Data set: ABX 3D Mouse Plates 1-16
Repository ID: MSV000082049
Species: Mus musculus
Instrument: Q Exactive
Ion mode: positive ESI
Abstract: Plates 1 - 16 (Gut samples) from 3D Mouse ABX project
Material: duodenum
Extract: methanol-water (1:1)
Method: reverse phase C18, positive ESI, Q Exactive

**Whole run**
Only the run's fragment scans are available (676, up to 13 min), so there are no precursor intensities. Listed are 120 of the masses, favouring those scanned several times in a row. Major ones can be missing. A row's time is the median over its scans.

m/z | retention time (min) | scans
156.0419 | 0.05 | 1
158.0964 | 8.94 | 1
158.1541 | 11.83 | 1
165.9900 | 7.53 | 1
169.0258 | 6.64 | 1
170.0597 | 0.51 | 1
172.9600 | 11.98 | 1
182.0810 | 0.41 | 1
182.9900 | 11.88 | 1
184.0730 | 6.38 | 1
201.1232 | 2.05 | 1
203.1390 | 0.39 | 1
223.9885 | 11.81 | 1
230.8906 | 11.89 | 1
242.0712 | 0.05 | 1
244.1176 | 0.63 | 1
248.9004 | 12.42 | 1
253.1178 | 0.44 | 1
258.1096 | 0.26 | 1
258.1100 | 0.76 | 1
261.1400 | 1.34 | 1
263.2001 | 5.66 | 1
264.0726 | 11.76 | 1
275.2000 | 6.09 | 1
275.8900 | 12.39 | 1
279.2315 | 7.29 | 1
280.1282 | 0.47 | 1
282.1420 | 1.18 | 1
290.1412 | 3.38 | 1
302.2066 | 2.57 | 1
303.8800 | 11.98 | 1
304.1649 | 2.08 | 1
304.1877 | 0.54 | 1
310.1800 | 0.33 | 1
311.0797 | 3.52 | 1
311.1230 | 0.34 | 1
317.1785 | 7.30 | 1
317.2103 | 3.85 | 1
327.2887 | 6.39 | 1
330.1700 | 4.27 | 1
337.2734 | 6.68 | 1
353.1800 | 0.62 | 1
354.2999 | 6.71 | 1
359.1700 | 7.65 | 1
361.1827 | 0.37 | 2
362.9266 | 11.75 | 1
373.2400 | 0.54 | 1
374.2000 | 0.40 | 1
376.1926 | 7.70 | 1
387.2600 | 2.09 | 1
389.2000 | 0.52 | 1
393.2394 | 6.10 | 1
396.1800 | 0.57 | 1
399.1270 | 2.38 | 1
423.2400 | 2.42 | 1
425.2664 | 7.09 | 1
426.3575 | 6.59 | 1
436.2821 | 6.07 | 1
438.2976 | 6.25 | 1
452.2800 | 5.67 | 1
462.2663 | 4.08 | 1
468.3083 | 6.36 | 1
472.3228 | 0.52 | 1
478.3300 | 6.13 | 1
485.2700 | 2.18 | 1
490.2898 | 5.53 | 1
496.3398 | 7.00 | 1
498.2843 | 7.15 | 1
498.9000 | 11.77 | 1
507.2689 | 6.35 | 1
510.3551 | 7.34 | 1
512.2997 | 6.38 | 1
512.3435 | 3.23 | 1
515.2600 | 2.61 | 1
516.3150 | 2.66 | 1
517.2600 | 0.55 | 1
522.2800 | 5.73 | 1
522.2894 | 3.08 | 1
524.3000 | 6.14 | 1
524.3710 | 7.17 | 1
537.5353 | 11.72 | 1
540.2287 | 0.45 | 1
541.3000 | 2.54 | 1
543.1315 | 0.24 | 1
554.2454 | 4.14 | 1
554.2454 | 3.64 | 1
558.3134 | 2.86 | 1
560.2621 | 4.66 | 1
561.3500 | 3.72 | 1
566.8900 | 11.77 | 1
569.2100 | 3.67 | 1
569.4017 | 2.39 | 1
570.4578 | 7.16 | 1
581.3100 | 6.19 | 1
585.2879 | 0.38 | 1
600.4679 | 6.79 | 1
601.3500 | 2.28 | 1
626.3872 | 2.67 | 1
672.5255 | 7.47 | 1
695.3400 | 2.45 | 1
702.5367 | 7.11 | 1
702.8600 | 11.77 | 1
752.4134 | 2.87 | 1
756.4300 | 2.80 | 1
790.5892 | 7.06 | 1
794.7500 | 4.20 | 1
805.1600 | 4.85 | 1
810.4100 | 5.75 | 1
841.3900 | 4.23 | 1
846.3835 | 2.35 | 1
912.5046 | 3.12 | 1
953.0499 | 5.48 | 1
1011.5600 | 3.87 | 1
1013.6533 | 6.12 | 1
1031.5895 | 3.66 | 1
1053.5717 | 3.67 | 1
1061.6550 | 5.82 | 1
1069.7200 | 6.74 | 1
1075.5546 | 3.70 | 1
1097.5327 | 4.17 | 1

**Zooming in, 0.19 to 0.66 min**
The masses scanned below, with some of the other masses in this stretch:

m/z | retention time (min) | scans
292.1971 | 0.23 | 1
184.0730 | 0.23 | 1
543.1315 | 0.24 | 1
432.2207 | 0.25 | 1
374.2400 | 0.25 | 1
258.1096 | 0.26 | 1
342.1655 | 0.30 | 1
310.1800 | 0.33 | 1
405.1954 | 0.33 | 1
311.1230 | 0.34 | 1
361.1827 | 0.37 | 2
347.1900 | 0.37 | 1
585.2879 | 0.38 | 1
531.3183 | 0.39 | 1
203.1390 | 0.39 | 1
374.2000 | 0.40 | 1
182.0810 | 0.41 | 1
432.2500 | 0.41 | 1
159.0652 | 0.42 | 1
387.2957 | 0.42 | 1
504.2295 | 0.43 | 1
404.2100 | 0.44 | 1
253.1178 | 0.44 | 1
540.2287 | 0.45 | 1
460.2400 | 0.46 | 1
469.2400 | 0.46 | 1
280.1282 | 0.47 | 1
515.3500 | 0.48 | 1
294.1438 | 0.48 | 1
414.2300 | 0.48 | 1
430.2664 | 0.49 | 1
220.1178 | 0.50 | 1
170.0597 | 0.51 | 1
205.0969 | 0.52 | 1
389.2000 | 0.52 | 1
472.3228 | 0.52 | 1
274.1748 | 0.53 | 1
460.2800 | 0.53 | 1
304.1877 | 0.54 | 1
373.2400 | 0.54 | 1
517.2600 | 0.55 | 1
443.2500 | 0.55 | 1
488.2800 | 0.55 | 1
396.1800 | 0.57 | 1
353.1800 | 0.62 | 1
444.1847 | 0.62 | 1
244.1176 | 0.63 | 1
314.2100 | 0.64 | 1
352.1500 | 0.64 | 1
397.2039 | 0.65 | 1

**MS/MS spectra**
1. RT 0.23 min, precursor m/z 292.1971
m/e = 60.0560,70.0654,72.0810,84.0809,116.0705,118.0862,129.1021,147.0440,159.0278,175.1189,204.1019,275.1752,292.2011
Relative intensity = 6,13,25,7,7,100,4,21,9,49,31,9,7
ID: Fragments with one fitting formula: 84.0809 C5H10N+, 72.0810 C4H10N+, 70.0654 C4H8N+.

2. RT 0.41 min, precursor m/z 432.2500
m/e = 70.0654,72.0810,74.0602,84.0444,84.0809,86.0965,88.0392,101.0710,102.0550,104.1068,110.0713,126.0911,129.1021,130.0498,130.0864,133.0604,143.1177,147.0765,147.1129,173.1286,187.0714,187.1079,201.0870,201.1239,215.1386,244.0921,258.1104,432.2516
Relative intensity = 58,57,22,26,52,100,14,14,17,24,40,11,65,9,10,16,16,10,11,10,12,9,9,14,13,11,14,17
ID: Fragments with one fitting formula: 173.1286 C8H17N2O2+, 147.1129 C6H15N2O2+, 147.0765 C5H11N2O3+, 143.1177 C7H15N2O+, 130.0864 C6H12NO2+, 130.0498 C5H8NO3+, 129.1021 C6H13N2O+, 126.0911 C7H12NO+, 110.0713 C5H8N3+, 104.1068 C5H14NO+, 102.0550 C4H8NO2+, 101.0710 C4H9N2O+, 88.0392 C3H6NO2+, 86.0965 C5H12N+, 84.0809 C5H10N+, 84.0444 C4H6NO+, 74.0602 C3H8NO+, 72.0810 C4H10N+, 70.0654 C4H8N+.

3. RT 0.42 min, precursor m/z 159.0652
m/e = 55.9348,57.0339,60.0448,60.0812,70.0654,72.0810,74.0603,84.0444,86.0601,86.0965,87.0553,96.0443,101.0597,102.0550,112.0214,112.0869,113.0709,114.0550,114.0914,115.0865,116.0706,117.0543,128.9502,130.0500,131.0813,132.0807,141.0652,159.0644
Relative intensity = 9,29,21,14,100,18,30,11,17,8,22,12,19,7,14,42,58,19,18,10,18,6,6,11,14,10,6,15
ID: Fragments with one fitting formula: 130.0500 C5H8NO3+, 117.0543 C5H9O3+, 114.0550 C5H8NO2+, 113.0709 C5H9N2O+, 102.0550 C4H8NO2+, 101.0597 C5H9O2+, 96.0443 C5H6NO+, 87.0553 C3H7N2O+, 86.0601 C4H8NO+, 84.0444 C4H6NO+, 57.0339 C3H5O+.

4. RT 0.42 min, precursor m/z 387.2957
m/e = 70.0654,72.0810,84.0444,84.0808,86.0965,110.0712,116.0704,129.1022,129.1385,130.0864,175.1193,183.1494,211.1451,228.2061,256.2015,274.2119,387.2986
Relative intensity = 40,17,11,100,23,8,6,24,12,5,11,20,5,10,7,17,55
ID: C19H39N4O4+; most likely C19H38N4O4 as [M+H]+. No structure assigned. Estimated probability 0.82.
Ranked candidates for C19H38N4O4 [M+H]+:
  CCC(C)C(NC(=O)C(NC(=O)C(N)CCCCN(C)C)C(C)C)C(=O)O (in silico): 0.05
  CC(C)CC(NC(=O)C(NC(=O)C(N)CCCCN(C)C)C(C)C)C(=O)O (in silico): 0.05
  not listed: 0.90
Assigned peaks:
  70.0654: C4H8N+
  72.0810: C4H10N+
  84.0444: C4H6NO+
  84.0808: C5H10N+
  86.0965: C5H12N+
  110.0712: C5H8N3+
  116.0704: C5H10NO2+
  129.1022: C6H13N2O+
  129.1385: C7H17N2+
  130.0864: C6H12NO2+
  175.1193: C6H15N4O2+
  183.1494: C10H19N2O+
  211.1451: C11H19N2O2+
  228.2061: C12H26N3O+
  256.2015: C13H26N3O2+
  274.2119: C13H28N3O3+
  387.2986: C19H39N4O4+ precursor

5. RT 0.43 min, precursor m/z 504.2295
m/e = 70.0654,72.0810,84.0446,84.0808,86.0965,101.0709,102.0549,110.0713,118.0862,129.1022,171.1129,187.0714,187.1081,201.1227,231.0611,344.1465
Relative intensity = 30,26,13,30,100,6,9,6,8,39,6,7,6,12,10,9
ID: Ion formula probably C20H34N5O10+. Estimated probability 0.75.
Assigned peaks:
  70.0654: C4H8N+
  72.0810: C4H10N+
  84.0446: C4H6NO+
  84.0808: C5H10N+
  86.0965: C5H12N+
  101.0709: C4H9N2O+
  102.0549: C4H8NO2+
  110.0713: C5H8N3+
  118.0862: C5H12NO2+
  129.1022: C6H13N2O+
  171.1129: C8H15N2O2+
  187.0714: C7H11N2O4+
  187.1081: C8H15N2O3+
  201.1227: C9H17N2O3+
  231.0611: C8H11N2O6+

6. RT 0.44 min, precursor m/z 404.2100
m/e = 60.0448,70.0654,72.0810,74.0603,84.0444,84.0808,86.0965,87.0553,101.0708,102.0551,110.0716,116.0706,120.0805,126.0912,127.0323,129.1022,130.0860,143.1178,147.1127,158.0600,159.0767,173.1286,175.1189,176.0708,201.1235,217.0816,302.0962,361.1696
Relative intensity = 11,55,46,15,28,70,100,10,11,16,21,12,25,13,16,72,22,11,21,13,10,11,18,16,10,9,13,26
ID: Fragments with one fitting formula: 173.1286 C8H17N2O2+, 159.0767 C6H11N2O3+, 147.1127 C6H15N2O2+, 143.1178 C7H15N2O+, 130.0860 C6H12NO2+, 129.1022 C6H13N2O+, 126.0912 C7H12NO+, 120.0805 C8H10N+, 116.0706 C5H10NO2+, 110.0716 C5H8N3+, 102.0551 C4H8NO2+, 101.0708 C4H9N2O+, 87.0553 C3H7N2O+, 86.0965 C5H12N+, 84.0808 C5H10N+, 84.0444 C4H6NO+, 74.0603 C3H8NO+, 72.0810 C4H10N+, 70.0654 C4H8N+, 60.0448 C2H6NO+.

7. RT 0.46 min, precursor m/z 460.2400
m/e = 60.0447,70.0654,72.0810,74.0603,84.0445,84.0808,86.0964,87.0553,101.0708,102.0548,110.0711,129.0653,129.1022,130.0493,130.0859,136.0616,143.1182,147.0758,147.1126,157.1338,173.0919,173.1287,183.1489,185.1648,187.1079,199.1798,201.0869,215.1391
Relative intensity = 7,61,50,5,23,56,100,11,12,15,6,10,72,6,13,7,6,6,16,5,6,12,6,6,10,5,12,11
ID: C19H34N5O8+; most likely C19H33N5O8 as [M+H]+. No structure assigned. Estimated probability 0.85.
Assigned peaks:
  60.0447: C2H6NO+
  70.0654: C4H8N+
  72.0810: C4H10N+
  74.0603: C3H8NO+
  84.0445: C4H6NO+
  84.0808: C5H10N+
  86.0964: C5H12N+
  87.0553: C3H7N2O+
  101.0708: C4H9N2O+
  102.0548: C4H8NO2+
  110.0711: C5H8N3+
  129.0653: C5H9N2O2+
  129.1022: C6H13N2O+
  130.0493: C5H8NO3+
  130.0859: C6H12NO2+
  136.0616: C5H6N5+
  143.1182: C7H15N2O+
  147.0758: C5H11N2O3+
  147.1126: C6H15N2O2+
  157.1338: C8H17N2O+
  173.0919: C7H13N2O3+
  173.1287: C8H17N2O2+
  183.1489: C10H19N2O+
  185.1648: C10H21N2O+
  187.1079: C8H15N2O3+
  199.1798: C11H23N2O+
  201.0869: C8H13N2O4+
  215.1391: C10H19N2O3+

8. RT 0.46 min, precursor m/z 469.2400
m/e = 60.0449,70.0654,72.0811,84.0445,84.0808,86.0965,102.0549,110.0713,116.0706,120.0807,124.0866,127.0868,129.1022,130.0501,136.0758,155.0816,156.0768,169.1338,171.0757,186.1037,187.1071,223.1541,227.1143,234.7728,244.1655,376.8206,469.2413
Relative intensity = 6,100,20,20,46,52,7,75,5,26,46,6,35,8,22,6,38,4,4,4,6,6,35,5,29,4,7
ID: C20H33N6O7+; most likely C20H32N6O7 as [M+H]+. No structure assigned. Estimated probability 0.77.
Assigned peaks:
  60.0449: C2H6NO+
  70.0654: C4H8N+
  72.0811: C4H10N+
  84.0445: C4H6NO+
  84.0808: C5H10N+
  86.0965: C5H12N+
  102.0549: C4H8NO2+
  110.0713: C5H8N3+
  116.0706: C5H10NO2+
  120.0807: C8H10N+
  124.0866: C6H10N3+
  127.0868: C6H11N2O+
  129.1022: C6H13N2O+
  130.0501: C5H8NO3+
  136.0758: C8H10NO+
  155.0816: C7H11N2O2+
  156.0768: C6H10N3O2+
  169.1338: C9H17N2O+
  171.0757: C7H11N2O3+
  187.1071: C8H15N2O3+
  223.1541: C10H23O5+
  227.1143: C9H15N4O3+
  244.1655: C11H22N3O3+
  469.2413: C20H33N6O7+ precursor

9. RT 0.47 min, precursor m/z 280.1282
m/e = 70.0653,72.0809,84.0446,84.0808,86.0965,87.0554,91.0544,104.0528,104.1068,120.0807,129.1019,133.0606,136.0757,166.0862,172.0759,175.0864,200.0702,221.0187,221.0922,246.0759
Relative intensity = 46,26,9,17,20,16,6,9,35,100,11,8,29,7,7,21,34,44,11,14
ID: [M+H]+ of C13H17N3O4; probably Phe-Gly-Gly, NC(Cc1ccccc1)C(=O)NCC(=O)NCC(=O)O or a near isomer. Estimated probability 0.71.
Assigned peaks:
  70.0653: C4H8N+
  72.0809: C4H10N+
  84.0446: C4H6NO+
  84.0808: C5H10N+
  86.0965: C5H12N+
  87.0554: C3H7N2O+
  91.0544: C7H7+
  104.1068: C5H14NO+
  120.0807: C8H10N+
  129.1019: C6H13N2O+
  133.0606: C4H9N2O3+
  136.0757: C8H10NO+
  166.0862: C9H12NO2+
  172.0759: C11H10NO+
  175.0864: C10H11N2O+
  200.0702: C12H10NO2+
  221.0922: C11H13N2O3+ loss of C2H5NO

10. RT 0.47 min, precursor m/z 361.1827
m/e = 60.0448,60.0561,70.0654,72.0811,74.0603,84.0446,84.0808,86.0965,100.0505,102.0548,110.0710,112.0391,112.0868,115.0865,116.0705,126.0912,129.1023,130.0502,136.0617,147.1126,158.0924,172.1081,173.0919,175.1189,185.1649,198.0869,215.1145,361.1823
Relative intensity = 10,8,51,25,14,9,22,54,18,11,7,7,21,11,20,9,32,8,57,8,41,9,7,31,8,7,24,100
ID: Ion formula probably C13H25N6O6+. Estimated probability 0.69.
Assigned peaks:
  60.0448: C2H6NO+
  70.0654: C4H8N+
  72.0811: C4H10N+
  74.0603: C3H8NO+
  84.0446: C4H6NO+
  84.0808: C5H10N+
  86.0965: C5H12N+
  100.0505: C3H6N3O+
  102.0548: C4H8NO2+
  110.0710: C5H8N3+
  112.0391: C5H6NO2+
  112.0868: C5H10N3+
  115.0865: C5H11N2O+
  116.0705: C5H10NO2+
  126.0912: C7H12NO+
  129.1023: C6H13N2O+
  130.0502: C5H8NO3+
  136.0617: C5H6N5+
  147.1126: C6H15N2O2+
  158.0924: C6H12N3O2+
  172.1081: C7H14N3O2+
  173.0919: C7H13N2O3+
  175.1189: C6H15N4O2+
  185.1649: C10H21N2O+
  198.0869: C8H12N3O3+
  215.1145: C8H15N4O3+
  361.1823: C13H25N6O6+ precursor

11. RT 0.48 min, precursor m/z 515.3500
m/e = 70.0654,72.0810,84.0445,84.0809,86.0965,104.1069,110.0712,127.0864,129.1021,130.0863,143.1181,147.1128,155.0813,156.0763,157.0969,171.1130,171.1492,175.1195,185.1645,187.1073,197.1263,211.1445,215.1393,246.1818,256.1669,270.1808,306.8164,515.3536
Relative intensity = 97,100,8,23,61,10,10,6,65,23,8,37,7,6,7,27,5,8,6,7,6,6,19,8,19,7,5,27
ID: Fragments with one fitting formula: 171.1492 C9H19N2O+, 171.1130 C8H15N2O2+, 157.0969 C7H13N2O2+, 156.0763 C6H10N3O2+, 155.0813 C7H11N2O2+, 147.1128 C6H15N2O2+, 143.1181 C7H15N2O+, 130.0863 C6H12NO2+, 129.1021 C6H13N2O+, 127.0864 C6H11N2O+, 110.0712 C5H8N3+, 104.1069 C5H14NO+, 86.0965 C5H12N+, 84.0809 C5H10N+, 84.0445 C4H6NO+, 72.0810 C4H10N+, 70.0654 C4H8N+.

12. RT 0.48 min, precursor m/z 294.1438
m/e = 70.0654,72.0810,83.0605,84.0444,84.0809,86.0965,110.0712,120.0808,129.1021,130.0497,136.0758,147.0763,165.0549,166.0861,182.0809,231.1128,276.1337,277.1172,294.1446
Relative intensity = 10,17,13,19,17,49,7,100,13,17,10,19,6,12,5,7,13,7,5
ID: [M+H]+ of C14H19N3O4; a weak lead is Gln-Phe, NC(=O)CCC(N)C(=O)NC(Cc1ccccc1)C(=O)O or something close to it. Estimated probability 0.52.
Ranked candidates for C14H19N3O4 [M+H]+:
  Gln-Phe, NC(=O)CCC(N)C(=O)NC(Cc1ccccc1)C(=O)O: 0.42
  Phe-Gln, NC(=O)CCC(NC(=O)C(N)Cc1ccccc1)C(=O)O: 0.03
  not listed: 0.55
Assigned peaks:
  70.0654: C4H8N+
  72.0810: C4H10N+
  83.0605: C4H7N2+
  84.0444: C4H6NO+
  84.0809: C5H10N+
  86.0965: C5H12N+
  110.0712: C5H8N3+
  120.0808: C8H10N+
  129.1021: C6H13N2O+
  130.0497: C5H8NO3+
  136.0758: C8H10NO+
  147.0763: C5H11N2O3+
  165.0549: C9H9O3+
  166.0861: C9H12NO2+
  182.0809: C9H12NO3+
  231.1128: C13H15N2O2+ loss of CH5NO2
  276.1337: C14H18N3O3+ loss of H2O
  277.1172: C14H17N2O4+ loss of NH3
  294.1446: C14H20N3O4+ precursor

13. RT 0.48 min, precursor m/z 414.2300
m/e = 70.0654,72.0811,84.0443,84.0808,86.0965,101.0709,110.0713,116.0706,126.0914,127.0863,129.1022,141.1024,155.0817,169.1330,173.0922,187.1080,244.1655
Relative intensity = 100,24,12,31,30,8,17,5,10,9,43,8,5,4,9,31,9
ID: Fragments with one fitting formula: 173.0922 C7H13N2O3+, 141.1024 C7H13N2O+, 129.1022 C6H13N2O+, 127.0863 C6H11N2O+, 126.0914 C7H12NO+, 116.0706 C5H10NO2+, 110.0713 C5H8N3+, 101.0709 C4H9N2O+, 86.0965 C5H12N+, 84.0808 C5H10N+, 84.0443 C4H6NO+, 72.0811 C4H10N+, 70.0654 C4H8N+.

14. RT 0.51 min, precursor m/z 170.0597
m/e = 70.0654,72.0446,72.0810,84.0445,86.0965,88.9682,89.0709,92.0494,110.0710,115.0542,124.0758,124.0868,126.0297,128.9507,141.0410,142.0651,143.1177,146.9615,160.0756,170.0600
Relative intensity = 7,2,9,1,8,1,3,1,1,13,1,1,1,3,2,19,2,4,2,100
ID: Ion formula C11H8NO+; adduct and structure open.

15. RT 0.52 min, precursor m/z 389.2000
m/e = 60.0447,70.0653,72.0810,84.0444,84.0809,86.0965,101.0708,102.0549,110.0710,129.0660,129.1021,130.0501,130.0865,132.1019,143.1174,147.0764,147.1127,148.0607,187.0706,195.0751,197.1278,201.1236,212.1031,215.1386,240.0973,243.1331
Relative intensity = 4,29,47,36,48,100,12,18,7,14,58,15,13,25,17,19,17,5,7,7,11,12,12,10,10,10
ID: Fragments with one fitting formula: 147.1127 C6H15N2O2+, 147.0764 C5H11N2O3+, 132.1019 C6H14NO2+, 130.0865 C6H12NO2+, 130.0501 C5H8NO3+, 129.1021 C6H13N2O+, 129.0660 C5H9N2O2+, 110.0710 C5H8N3+, 102.0549 C4H8NO2+, 101.0708 C4H9N2O+, 86.0965 C5H12N+, 84.0809 C5H10N+, 84.0444 C4H6NO+, 72.0810 C4H10N+, 70.0653 C4H8N+. Tentative formulas, best first: C14H30N4NaO7+, score 0.14.

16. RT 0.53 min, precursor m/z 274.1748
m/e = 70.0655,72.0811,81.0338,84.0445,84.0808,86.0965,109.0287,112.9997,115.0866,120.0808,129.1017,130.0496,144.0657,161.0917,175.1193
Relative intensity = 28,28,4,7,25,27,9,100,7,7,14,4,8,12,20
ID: C12H24N3O4+; most likely C12H23N3O4 as [M+H]+. No structure assigned. A better scan would help confirm this. Estimated probability 0.82.
Ranked candidates for C12H23N3O4 [M+H]+:
  Ala-Ala-Ile, CCC(C)C(NC(=O)C(C)NC(=O)C(C)N)C(=O)O: 0.10
  Gly-Val-Val, CC(C)C(NC(=O)C(NC(=O)CN)C(C)C)C(=O)O: 0.10
  not listed: 0.80
Assigned peaks:
  70.0655: C4H8N+
  72.0811: C4H10N+
  81.0338: C5H5O+
  84.0445: C4H6NO+
  84.0808: C5H10N+
  86.0965: C5H12N+
  109.0287: C6H5O2+
  115.0866: C5H11N2O+
  120.0808: C8H10N+
  129.1017: C6H13N2O+
  130.0496: C5H8NO3+
  144.0657: C6H10NO3+
  161.0917: C6H13N2O3+

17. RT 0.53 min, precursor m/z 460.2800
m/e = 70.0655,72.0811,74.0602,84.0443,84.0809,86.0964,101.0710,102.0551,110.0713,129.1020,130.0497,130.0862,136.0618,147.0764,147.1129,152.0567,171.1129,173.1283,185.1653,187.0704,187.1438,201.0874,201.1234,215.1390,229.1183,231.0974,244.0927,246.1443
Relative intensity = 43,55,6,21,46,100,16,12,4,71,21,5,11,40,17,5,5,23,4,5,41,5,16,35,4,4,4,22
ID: Ion formula probably C21H44NNaO6P+. The call may need more than this one scan. Estimated probability 0.60.
Assigned peaks:
  70.0655: C4H8N+
  72.0811: C4H10N+
  74.0602: C3H8NO+
  84.0443: C4H6NO+
  84.0809: C5H10N+
  86.0964: C5H12N+
  102.0551: C4H8NO2+
  130.0497: C5H8NO3+
  130.0862: C6H12NO2+

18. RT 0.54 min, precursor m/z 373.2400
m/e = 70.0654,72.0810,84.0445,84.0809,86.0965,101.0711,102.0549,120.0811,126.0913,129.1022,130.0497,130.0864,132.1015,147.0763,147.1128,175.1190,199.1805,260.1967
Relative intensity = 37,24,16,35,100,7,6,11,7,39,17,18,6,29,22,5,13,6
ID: Fragments with one fitting formula: 147.1128 C6H15N2O2+, 147.0763 C5H11N2O3+, 130.0864 C6H12NO2+, 130.0497 C5H8NO3+, 129.1022 C6H13N2O+, 126.0913 C7H12NO+, 120.0811 C8H10N+, 102.0549 C4H8NO2+, 101.0711 C4H9N2O+, 86.0965 C5H12N+, 84.0809 C5H10N+, 84.0445 C4H6NO+, 72.0810 C4H10N+, 70.0654 C4H8N+.

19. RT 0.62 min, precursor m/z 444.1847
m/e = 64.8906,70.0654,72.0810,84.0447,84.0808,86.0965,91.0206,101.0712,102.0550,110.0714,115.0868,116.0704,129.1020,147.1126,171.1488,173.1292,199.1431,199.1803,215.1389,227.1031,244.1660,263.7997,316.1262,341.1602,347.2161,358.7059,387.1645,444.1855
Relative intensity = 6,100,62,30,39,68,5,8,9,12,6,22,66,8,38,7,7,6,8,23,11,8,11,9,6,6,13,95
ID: C19H27N5NaO6+; most likely C19H27N5O6 as [M+Na]+. No structure assigned. Estimated probability 0.88.
Assigned peaks:
  70.0654: C4H8N+
  72.0810: C4H10N+
  84.0447: C4H6NO+
  84.0808: C5H10N+
  86.0965: C5H12N+
  101.0712: C4H9N2O+
  102.0550: C4H8NO2+
  110.0714: C5H8N3+
  115.0868: C5H11N2O+
  116.0704: C5H10NO2+
  129.1020: C6H13N2O+
  147.1126: C6H15N2O2+
  171.1488: C9H19N2O+
  199.1803: C11H23N2O+
  215.1389: C10H19N2O3+
  227.1031: C10H15N2O4+
  244.1660: C11H22N3O3+
  341.1602: C18H21N4O3+
  387.1645: C17H24N4NaO5+ loss of C2H3NO
  444.1855: C19H27N5NaO6+ precursor

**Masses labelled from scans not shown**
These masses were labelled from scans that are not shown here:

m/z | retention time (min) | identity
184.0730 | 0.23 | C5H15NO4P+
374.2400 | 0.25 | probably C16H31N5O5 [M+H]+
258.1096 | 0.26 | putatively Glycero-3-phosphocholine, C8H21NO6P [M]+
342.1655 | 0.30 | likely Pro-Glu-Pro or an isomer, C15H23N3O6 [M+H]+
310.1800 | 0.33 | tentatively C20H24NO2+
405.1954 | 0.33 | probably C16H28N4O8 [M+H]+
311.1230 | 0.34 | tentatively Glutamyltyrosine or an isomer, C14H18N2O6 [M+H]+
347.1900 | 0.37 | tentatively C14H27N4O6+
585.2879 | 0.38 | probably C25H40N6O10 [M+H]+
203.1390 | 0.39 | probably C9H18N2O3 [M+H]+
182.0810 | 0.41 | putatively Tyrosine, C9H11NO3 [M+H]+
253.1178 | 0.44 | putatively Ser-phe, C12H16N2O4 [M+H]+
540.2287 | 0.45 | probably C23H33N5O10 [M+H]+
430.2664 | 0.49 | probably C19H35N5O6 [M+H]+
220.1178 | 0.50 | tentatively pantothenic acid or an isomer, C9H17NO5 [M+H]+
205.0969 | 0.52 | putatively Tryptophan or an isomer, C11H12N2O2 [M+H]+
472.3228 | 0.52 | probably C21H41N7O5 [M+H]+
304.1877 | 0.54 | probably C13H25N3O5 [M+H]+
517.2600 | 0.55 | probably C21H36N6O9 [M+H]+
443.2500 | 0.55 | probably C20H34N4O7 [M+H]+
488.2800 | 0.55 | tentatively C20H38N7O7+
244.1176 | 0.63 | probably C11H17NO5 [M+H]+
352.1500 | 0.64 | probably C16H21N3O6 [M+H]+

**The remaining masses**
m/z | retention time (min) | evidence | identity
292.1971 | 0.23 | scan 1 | unassigned
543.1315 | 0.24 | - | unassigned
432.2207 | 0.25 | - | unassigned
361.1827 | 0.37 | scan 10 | tentatively C13H25N6O6+
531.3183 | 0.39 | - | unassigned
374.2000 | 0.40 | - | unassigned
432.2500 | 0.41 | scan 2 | unassigned
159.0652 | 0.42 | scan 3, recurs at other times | unassigned (perhaps background, or a peak's tail)
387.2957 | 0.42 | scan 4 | probably C19H38N4O4 [M+H]+
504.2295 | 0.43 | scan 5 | tentatively C20H34N5O10+
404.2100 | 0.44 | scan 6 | unassigned
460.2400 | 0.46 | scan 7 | probably C19H33N5O8 [M+H]+
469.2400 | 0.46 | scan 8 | probably C20H32N6O7 [M+H]+
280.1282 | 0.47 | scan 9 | likely Phe-Gly-Gly or an isomer, C13H17N3O4 [M+H]+
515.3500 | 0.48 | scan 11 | unassigned
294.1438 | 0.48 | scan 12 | tentatively Gln-Phe or an isomer, C14H19N3O4 [M+H]+
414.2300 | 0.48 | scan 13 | unassigned
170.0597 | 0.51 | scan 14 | probably C11H8NO+
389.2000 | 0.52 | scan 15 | unassigned
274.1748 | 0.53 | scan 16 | probably C12H23N3O4 [M+H]+
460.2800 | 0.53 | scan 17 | tentatively C21H44NNaO6P+
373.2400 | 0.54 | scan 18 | unassigned
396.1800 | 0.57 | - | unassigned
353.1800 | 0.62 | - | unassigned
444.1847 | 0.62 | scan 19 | probably C19H27N5O6 [M+Na]+
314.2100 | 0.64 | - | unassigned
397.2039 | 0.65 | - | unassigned